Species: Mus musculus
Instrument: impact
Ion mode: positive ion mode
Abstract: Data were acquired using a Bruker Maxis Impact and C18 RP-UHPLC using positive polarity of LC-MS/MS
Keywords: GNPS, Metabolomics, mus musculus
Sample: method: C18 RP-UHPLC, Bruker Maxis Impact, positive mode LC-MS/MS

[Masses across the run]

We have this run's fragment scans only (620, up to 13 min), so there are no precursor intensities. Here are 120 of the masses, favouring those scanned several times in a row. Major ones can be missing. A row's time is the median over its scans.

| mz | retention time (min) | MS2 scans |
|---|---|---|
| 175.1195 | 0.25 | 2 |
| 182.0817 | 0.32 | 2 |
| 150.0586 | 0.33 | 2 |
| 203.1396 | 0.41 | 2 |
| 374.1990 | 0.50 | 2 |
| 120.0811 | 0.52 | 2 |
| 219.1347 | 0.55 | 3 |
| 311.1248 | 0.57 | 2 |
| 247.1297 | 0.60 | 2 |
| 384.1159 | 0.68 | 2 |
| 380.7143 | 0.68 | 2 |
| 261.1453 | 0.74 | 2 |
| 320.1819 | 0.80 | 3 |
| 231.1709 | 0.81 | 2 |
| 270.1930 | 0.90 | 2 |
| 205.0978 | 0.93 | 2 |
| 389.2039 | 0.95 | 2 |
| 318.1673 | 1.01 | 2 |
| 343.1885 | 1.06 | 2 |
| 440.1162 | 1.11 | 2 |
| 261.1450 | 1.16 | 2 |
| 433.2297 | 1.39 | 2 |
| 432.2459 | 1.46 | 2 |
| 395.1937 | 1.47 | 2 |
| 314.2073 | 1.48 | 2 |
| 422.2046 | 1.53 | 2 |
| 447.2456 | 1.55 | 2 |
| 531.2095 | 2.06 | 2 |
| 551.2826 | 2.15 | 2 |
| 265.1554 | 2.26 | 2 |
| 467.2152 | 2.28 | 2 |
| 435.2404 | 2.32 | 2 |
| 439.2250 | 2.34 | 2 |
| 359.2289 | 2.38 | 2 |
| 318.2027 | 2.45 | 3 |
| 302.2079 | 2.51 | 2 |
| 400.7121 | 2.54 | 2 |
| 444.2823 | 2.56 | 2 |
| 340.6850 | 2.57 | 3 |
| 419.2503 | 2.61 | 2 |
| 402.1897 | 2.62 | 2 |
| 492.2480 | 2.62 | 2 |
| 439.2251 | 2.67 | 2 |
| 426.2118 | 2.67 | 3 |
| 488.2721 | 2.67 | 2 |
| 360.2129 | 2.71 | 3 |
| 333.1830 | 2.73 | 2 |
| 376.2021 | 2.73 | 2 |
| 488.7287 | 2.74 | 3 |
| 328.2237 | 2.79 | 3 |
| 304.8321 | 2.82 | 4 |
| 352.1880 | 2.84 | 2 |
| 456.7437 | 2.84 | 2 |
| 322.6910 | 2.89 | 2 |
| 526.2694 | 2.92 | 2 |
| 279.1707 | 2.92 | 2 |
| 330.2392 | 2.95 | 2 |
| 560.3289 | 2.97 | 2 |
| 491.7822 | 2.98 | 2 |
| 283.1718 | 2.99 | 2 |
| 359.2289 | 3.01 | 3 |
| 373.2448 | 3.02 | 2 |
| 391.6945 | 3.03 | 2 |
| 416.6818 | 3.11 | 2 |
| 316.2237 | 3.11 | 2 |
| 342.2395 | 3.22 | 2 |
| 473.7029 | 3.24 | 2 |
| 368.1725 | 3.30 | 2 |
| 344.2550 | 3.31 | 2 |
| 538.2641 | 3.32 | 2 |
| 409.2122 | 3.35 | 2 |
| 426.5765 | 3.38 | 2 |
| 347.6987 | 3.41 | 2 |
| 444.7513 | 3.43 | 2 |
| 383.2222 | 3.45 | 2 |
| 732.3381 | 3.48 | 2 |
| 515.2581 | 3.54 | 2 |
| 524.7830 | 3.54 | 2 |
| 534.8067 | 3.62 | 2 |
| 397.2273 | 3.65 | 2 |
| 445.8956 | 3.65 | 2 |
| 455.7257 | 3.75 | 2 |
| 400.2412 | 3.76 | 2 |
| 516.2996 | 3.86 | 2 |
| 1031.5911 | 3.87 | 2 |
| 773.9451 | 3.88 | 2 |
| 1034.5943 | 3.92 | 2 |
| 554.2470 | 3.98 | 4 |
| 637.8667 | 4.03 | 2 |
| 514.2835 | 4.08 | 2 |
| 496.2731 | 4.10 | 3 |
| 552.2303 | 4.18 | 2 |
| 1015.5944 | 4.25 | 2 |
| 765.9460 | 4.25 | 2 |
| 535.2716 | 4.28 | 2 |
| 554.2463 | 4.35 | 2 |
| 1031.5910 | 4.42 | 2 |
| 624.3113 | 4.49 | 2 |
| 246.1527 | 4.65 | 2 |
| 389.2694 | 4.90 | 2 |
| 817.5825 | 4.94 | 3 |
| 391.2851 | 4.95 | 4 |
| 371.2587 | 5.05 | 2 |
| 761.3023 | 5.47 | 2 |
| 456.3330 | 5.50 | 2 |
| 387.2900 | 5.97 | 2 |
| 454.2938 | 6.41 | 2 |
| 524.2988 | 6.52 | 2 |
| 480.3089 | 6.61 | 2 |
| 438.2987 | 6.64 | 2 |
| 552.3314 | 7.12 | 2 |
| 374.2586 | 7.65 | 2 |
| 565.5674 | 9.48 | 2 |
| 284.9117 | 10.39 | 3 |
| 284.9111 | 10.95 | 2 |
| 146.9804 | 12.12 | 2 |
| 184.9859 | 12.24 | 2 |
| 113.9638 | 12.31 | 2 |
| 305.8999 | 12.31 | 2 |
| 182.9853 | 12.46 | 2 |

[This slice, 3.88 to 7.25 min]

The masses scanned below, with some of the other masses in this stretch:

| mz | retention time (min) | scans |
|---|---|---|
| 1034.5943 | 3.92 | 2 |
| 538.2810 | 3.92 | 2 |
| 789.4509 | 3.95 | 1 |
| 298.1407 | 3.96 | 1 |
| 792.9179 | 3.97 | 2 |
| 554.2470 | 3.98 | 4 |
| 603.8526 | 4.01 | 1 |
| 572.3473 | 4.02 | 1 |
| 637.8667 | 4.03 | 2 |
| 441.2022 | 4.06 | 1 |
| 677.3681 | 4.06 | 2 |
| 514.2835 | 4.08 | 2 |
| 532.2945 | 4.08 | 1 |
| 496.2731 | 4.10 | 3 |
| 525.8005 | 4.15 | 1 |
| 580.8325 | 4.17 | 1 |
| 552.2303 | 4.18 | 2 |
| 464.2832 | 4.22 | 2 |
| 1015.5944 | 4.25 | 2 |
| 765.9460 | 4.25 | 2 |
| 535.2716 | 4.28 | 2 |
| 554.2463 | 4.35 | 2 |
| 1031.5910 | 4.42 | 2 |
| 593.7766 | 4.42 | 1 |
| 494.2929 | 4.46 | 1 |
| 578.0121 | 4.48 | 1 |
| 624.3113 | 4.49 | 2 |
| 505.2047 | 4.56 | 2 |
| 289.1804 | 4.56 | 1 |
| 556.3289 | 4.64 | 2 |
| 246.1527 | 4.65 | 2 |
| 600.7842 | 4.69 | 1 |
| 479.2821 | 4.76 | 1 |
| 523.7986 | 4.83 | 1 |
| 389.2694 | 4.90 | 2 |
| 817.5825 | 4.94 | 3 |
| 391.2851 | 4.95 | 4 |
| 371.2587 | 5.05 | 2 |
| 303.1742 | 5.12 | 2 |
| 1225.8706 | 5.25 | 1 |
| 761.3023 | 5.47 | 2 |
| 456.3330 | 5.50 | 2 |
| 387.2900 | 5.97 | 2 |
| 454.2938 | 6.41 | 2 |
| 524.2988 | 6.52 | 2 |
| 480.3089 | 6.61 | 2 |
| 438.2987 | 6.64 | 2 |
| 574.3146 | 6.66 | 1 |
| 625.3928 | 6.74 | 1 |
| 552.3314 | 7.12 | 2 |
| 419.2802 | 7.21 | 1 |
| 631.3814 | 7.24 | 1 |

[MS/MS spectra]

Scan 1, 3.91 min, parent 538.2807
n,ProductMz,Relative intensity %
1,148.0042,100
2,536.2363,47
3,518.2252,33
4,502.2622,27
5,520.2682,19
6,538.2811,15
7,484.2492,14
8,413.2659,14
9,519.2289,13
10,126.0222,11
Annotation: Ion C26H45NNaO7S+, likely [M+Na]+ of C26H45NO7S; structure open. Class: Steroids and steroid derivatives.
Peak assignments: 538.2811 C26H45NNaO7S+ precursor; 413.2659 C24H38NaO4+; 148.0042 C2H7NNaO3S+; 126.0222 C2H8NO3S+

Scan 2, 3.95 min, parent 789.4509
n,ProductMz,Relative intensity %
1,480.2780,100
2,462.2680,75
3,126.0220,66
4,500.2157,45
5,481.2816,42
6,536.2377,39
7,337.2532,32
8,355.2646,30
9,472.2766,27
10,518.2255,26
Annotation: Ion C38H61N8O10+, likely [M+H]+ of C38H60N8O10; structure open. A better scan would help confirm this.
Peak assignments: 518.2255 C24H32N5O8+; 500.2157 C24H30N5O7+; 480.2780 C18H38N7O8+; 472.2766 C21H38N5O7+; 462.2680 C18H36N7O7+; 355.2646 C24H35O2+; 337.2532 C24H33O+

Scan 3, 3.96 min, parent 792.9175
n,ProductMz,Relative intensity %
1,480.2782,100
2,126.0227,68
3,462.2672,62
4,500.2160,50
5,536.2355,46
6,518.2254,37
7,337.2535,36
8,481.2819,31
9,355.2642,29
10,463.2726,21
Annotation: No annotation.

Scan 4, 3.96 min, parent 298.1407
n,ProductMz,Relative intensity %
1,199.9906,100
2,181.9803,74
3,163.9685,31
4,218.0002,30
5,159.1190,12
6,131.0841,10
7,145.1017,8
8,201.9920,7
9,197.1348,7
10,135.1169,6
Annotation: By mass alone: 145.1017 C11H13+, 135.1169 C10H15+.

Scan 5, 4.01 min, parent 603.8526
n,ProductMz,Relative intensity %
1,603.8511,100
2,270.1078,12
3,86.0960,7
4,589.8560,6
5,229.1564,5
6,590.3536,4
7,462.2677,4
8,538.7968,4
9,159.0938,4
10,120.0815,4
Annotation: By mass alone: 86.0960 C5H12N+.

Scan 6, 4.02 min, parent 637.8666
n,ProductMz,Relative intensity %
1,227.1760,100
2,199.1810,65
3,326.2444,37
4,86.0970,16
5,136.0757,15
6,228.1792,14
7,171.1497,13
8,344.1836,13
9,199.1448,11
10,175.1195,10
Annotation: By mass alone: 171.1497 C9H19N2O+, 86.0970 C5H12N+.

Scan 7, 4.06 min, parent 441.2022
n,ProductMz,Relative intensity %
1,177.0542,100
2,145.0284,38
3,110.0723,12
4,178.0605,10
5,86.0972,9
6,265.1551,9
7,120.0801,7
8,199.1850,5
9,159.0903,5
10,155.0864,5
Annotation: Likely Diferuloyl putrescine, COc1cc(C=CC(=O)NCCCCNC(=O)C=Cc2ccc(O)c(OC)c2)ccc1O (C24H28N2O6, [M+H]+). Class: Cinnamic acids and derivatives.
Chance of each structure for C24H28N2O6 [M+H]+: Diferuloyl putrescine, COc1cc(C=CC(=O)NCCCCNC(=O)C=Cc2ccc(O)c(OC)c2)ccc1O (80%); not listed (20%)
Peak assignments: 265.1551 C14H21N2O3+; 177.0542 C10H9O3+ feruloyl acylium; 155.0864 C12H11+; 145.0284 C9H5O2+; 86.0972 C5H12N+

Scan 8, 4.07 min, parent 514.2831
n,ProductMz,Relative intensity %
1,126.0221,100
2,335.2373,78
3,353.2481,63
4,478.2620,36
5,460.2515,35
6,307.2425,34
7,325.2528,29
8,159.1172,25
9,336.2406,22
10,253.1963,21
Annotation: [M+H]+ of C26H43NO7S; best candidate, uncertain: 7-oxo-taurodeoxycholate, CC(CCC(=O)NCCS(=O)(=O)O)C1CCC2C3C(=O)CC4CC(O)CCC4(C)C3CC(O)C12C. Class: Steroids and steroid derivatives.
Chance of each structure for C26H43NO7S [M+H]+: 7-oxo-taurodeoxycholate, CC(CCC(=O)NCCS(=O)(=O)O)C1CCC2C3C(=O)CC4CC(O)CCC4(C)C3CC(O)C12C (67%); not listed (33%)
Peak assignments: 478.2620 C26H40NO5S+ (loss of 2 H2O); 460.2515 C26H38NO4S+ (loss of 3 H2O); 353.2481 C24H33O2+; 335.2373 C24H31O+; 325.2528 C23H33O+; 307.2425 C23H31+; 253.1963 C19H25+; 159.1172 C12H15+; 126.0221 C2H8NO3S+

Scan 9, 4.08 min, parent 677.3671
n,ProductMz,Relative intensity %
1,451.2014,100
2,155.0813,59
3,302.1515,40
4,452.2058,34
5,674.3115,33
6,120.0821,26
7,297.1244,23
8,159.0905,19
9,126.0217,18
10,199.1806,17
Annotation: Ion C33H53N6O7S+, likely [M+H]+ of C33H52N6O7S; structure open. Class: Polypeptides.
Peak assignments: 451.2014 C21H31N4O5S+; 199.1806 C11H23N2O+; 155.0813 C7H11N2O2+; 126.0217 C2H8NO3S+

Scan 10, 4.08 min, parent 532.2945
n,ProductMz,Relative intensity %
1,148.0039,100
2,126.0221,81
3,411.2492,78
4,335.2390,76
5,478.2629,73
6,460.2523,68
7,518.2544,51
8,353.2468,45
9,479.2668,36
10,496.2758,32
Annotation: Best ion formula, uncertain: C26H46NO8S+.
Peak assignments: 496.2758 C26H42NO6S+ (loss of 2 H2O); 478.2629 C26H40NO5S+ (loss of 3 H2O); 460.2523 C26H38NO4S+; 353.2468 C24H33O2+; 335.2390 C24H31O+; 126.0221 C2H8NO3S+

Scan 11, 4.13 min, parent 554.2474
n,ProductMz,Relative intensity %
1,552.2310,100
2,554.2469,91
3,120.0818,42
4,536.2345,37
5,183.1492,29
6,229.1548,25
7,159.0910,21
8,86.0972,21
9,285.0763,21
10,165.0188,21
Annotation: By mass alone: 86.0972 C5H12N+. Candidate ion formulas, none certain: C30H34F2N3O5+, score 0.15.

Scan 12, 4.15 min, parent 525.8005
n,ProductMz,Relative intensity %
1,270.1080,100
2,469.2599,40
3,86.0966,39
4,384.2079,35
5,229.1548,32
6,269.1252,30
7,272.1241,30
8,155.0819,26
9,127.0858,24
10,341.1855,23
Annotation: By mass alone: 155.0819 C7H11N2O2+, 86.0966 C5H12N+.

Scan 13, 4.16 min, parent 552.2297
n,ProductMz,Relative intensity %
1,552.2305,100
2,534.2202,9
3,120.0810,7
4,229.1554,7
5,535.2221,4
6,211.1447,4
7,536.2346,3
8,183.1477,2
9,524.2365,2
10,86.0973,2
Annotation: Best ion formula, uncertain: C24H34N5O10+. This spectrum alone may not be enough to confirm it.
Chance of each structure for C24H33N5O10 [M+H]+: CC(NC(=O)C(N)CC(=O)O)C(=O)NC(Cc1ccc(O)cc1)C(=O)N1CCCC1C(=O)NC(CO)C(=O)O (34%); not listed (66%)
Peak assignments: 552.2305 C24H34N5O10+ precursor; 534.2202 C24H32N5O9+ (loss of H2O); 524.2365 C23H34N5O9+ (loss of CO); 229.1554 C11H21N2O3+; 211.1447 C11H19N2O2+; 86.0973 C5H12N+

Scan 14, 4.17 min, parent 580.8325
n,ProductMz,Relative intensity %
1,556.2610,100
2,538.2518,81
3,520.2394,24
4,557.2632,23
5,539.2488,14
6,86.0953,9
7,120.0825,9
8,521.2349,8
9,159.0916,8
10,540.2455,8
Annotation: By mass alone: 159.0916 C10H11N2+.

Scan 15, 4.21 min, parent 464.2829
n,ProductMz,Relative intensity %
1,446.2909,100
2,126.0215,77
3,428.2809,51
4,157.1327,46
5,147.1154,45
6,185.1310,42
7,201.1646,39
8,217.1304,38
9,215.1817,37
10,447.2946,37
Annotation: The ion is C26H42NO4S+.

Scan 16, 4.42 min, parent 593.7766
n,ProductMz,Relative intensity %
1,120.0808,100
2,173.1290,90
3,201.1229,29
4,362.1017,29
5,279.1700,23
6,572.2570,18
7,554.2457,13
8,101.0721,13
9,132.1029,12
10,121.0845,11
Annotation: By mass alone: 173.1290 C8H17N2O2+, 132.1029 C6H14NO2+.

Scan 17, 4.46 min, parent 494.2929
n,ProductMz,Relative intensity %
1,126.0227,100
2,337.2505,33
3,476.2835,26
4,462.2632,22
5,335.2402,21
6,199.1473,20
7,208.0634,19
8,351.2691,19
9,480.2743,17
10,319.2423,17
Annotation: Mass differences fit H2O to 476.2835.

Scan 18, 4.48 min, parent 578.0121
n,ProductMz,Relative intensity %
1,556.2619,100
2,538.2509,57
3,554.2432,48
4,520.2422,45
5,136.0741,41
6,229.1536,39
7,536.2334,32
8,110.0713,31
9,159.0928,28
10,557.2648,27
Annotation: By mass alone: 110.0713 C5H8N3+.

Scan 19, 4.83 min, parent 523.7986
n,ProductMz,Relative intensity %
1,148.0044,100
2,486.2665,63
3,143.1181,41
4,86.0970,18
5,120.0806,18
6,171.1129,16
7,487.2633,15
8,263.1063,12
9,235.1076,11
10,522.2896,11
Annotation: By mass alone: 143.1181 C7H15N2O+, 86.0970 C5H12N+.

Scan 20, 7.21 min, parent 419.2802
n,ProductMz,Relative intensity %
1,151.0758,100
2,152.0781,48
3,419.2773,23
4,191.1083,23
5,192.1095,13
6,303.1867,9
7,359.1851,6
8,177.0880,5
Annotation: Best ion formula, uncertain: C25H39O5+.
Peak assignments: 419.2773 C25H39O5+ precursor; 151.0758 C9H11O2+

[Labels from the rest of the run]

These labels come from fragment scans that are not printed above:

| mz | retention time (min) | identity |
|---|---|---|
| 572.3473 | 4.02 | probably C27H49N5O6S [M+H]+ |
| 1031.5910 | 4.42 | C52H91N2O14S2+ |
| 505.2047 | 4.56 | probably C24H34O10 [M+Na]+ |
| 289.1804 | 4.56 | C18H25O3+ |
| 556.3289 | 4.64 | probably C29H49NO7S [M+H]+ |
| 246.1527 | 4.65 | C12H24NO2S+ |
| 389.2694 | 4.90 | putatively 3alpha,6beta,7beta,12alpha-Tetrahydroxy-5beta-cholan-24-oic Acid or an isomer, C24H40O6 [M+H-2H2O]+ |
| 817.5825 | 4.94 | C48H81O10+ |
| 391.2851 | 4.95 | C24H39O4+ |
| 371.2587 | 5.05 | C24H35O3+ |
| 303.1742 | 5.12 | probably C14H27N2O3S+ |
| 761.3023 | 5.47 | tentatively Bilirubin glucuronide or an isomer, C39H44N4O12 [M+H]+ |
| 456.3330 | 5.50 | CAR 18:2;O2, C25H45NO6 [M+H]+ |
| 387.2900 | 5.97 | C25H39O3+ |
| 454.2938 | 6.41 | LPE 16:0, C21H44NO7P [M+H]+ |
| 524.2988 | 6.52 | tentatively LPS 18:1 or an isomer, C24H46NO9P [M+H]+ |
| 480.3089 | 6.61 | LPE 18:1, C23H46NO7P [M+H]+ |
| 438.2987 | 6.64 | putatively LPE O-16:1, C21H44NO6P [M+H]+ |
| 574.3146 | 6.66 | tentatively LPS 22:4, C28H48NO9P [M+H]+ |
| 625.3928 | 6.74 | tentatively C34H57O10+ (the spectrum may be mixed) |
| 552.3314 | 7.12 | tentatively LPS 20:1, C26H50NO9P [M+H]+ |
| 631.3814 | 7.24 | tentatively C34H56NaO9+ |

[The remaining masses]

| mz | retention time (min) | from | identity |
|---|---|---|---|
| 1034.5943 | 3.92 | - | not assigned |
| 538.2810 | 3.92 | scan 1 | probably C26H45NO7S [M+Na]+ |
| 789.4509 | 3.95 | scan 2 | probably C38H60N8O10 [M+H]+ |
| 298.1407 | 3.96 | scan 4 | not assigned |
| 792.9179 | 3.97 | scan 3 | not assigned |
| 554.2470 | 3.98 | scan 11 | not assigned |
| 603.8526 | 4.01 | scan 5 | not assigned |
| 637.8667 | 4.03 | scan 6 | not assigned |
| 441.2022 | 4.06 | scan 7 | likely Diferuloyl putrescine, C24H28N2O6 [M+H]+ |
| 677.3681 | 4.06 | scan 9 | probably C33H52N6O7S [M+H]+ |
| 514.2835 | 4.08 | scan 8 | tentatively 7-oxo-taurodeoxycholate, C26H43NO7S [M+H]+ |
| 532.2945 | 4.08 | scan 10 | tentatively C26H46NO8S+ |
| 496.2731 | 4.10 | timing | probably [M+H-H2O]+ of the molecule that gives 514.2835 (tentatively 7-oxo-taurodeoxycholate) |
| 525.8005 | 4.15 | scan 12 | not assigned |
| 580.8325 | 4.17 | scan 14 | not assigned |
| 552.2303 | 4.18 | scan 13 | tentatively C24H34N5O10+ |
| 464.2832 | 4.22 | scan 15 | probably C26H42NO4S+ |
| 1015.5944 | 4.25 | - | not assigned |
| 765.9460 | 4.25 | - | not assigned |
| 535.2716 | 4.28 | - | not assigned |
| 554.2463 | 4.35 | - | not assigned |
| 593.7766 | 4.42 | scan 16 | not assigned |
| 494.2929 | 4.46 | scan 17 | not assigned |
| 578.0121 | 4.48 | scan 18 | not assigned |
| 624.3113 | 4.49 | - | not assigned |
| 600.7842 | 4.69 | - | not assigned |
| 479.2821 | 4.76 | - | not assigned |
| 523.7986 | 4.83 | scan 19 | not assigned |
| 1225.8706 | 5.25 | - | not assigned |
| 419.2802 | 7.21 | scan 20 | tentatively C25H39O5+ |

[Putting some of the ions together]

- At 4.08 min, 2 masses probably come from one molecule, tentatively 7-oxo-taurodeoxycholate (C26H43NO7S): 514.2835 [M+H]+ and 496.2731 [M+H-H2O]+.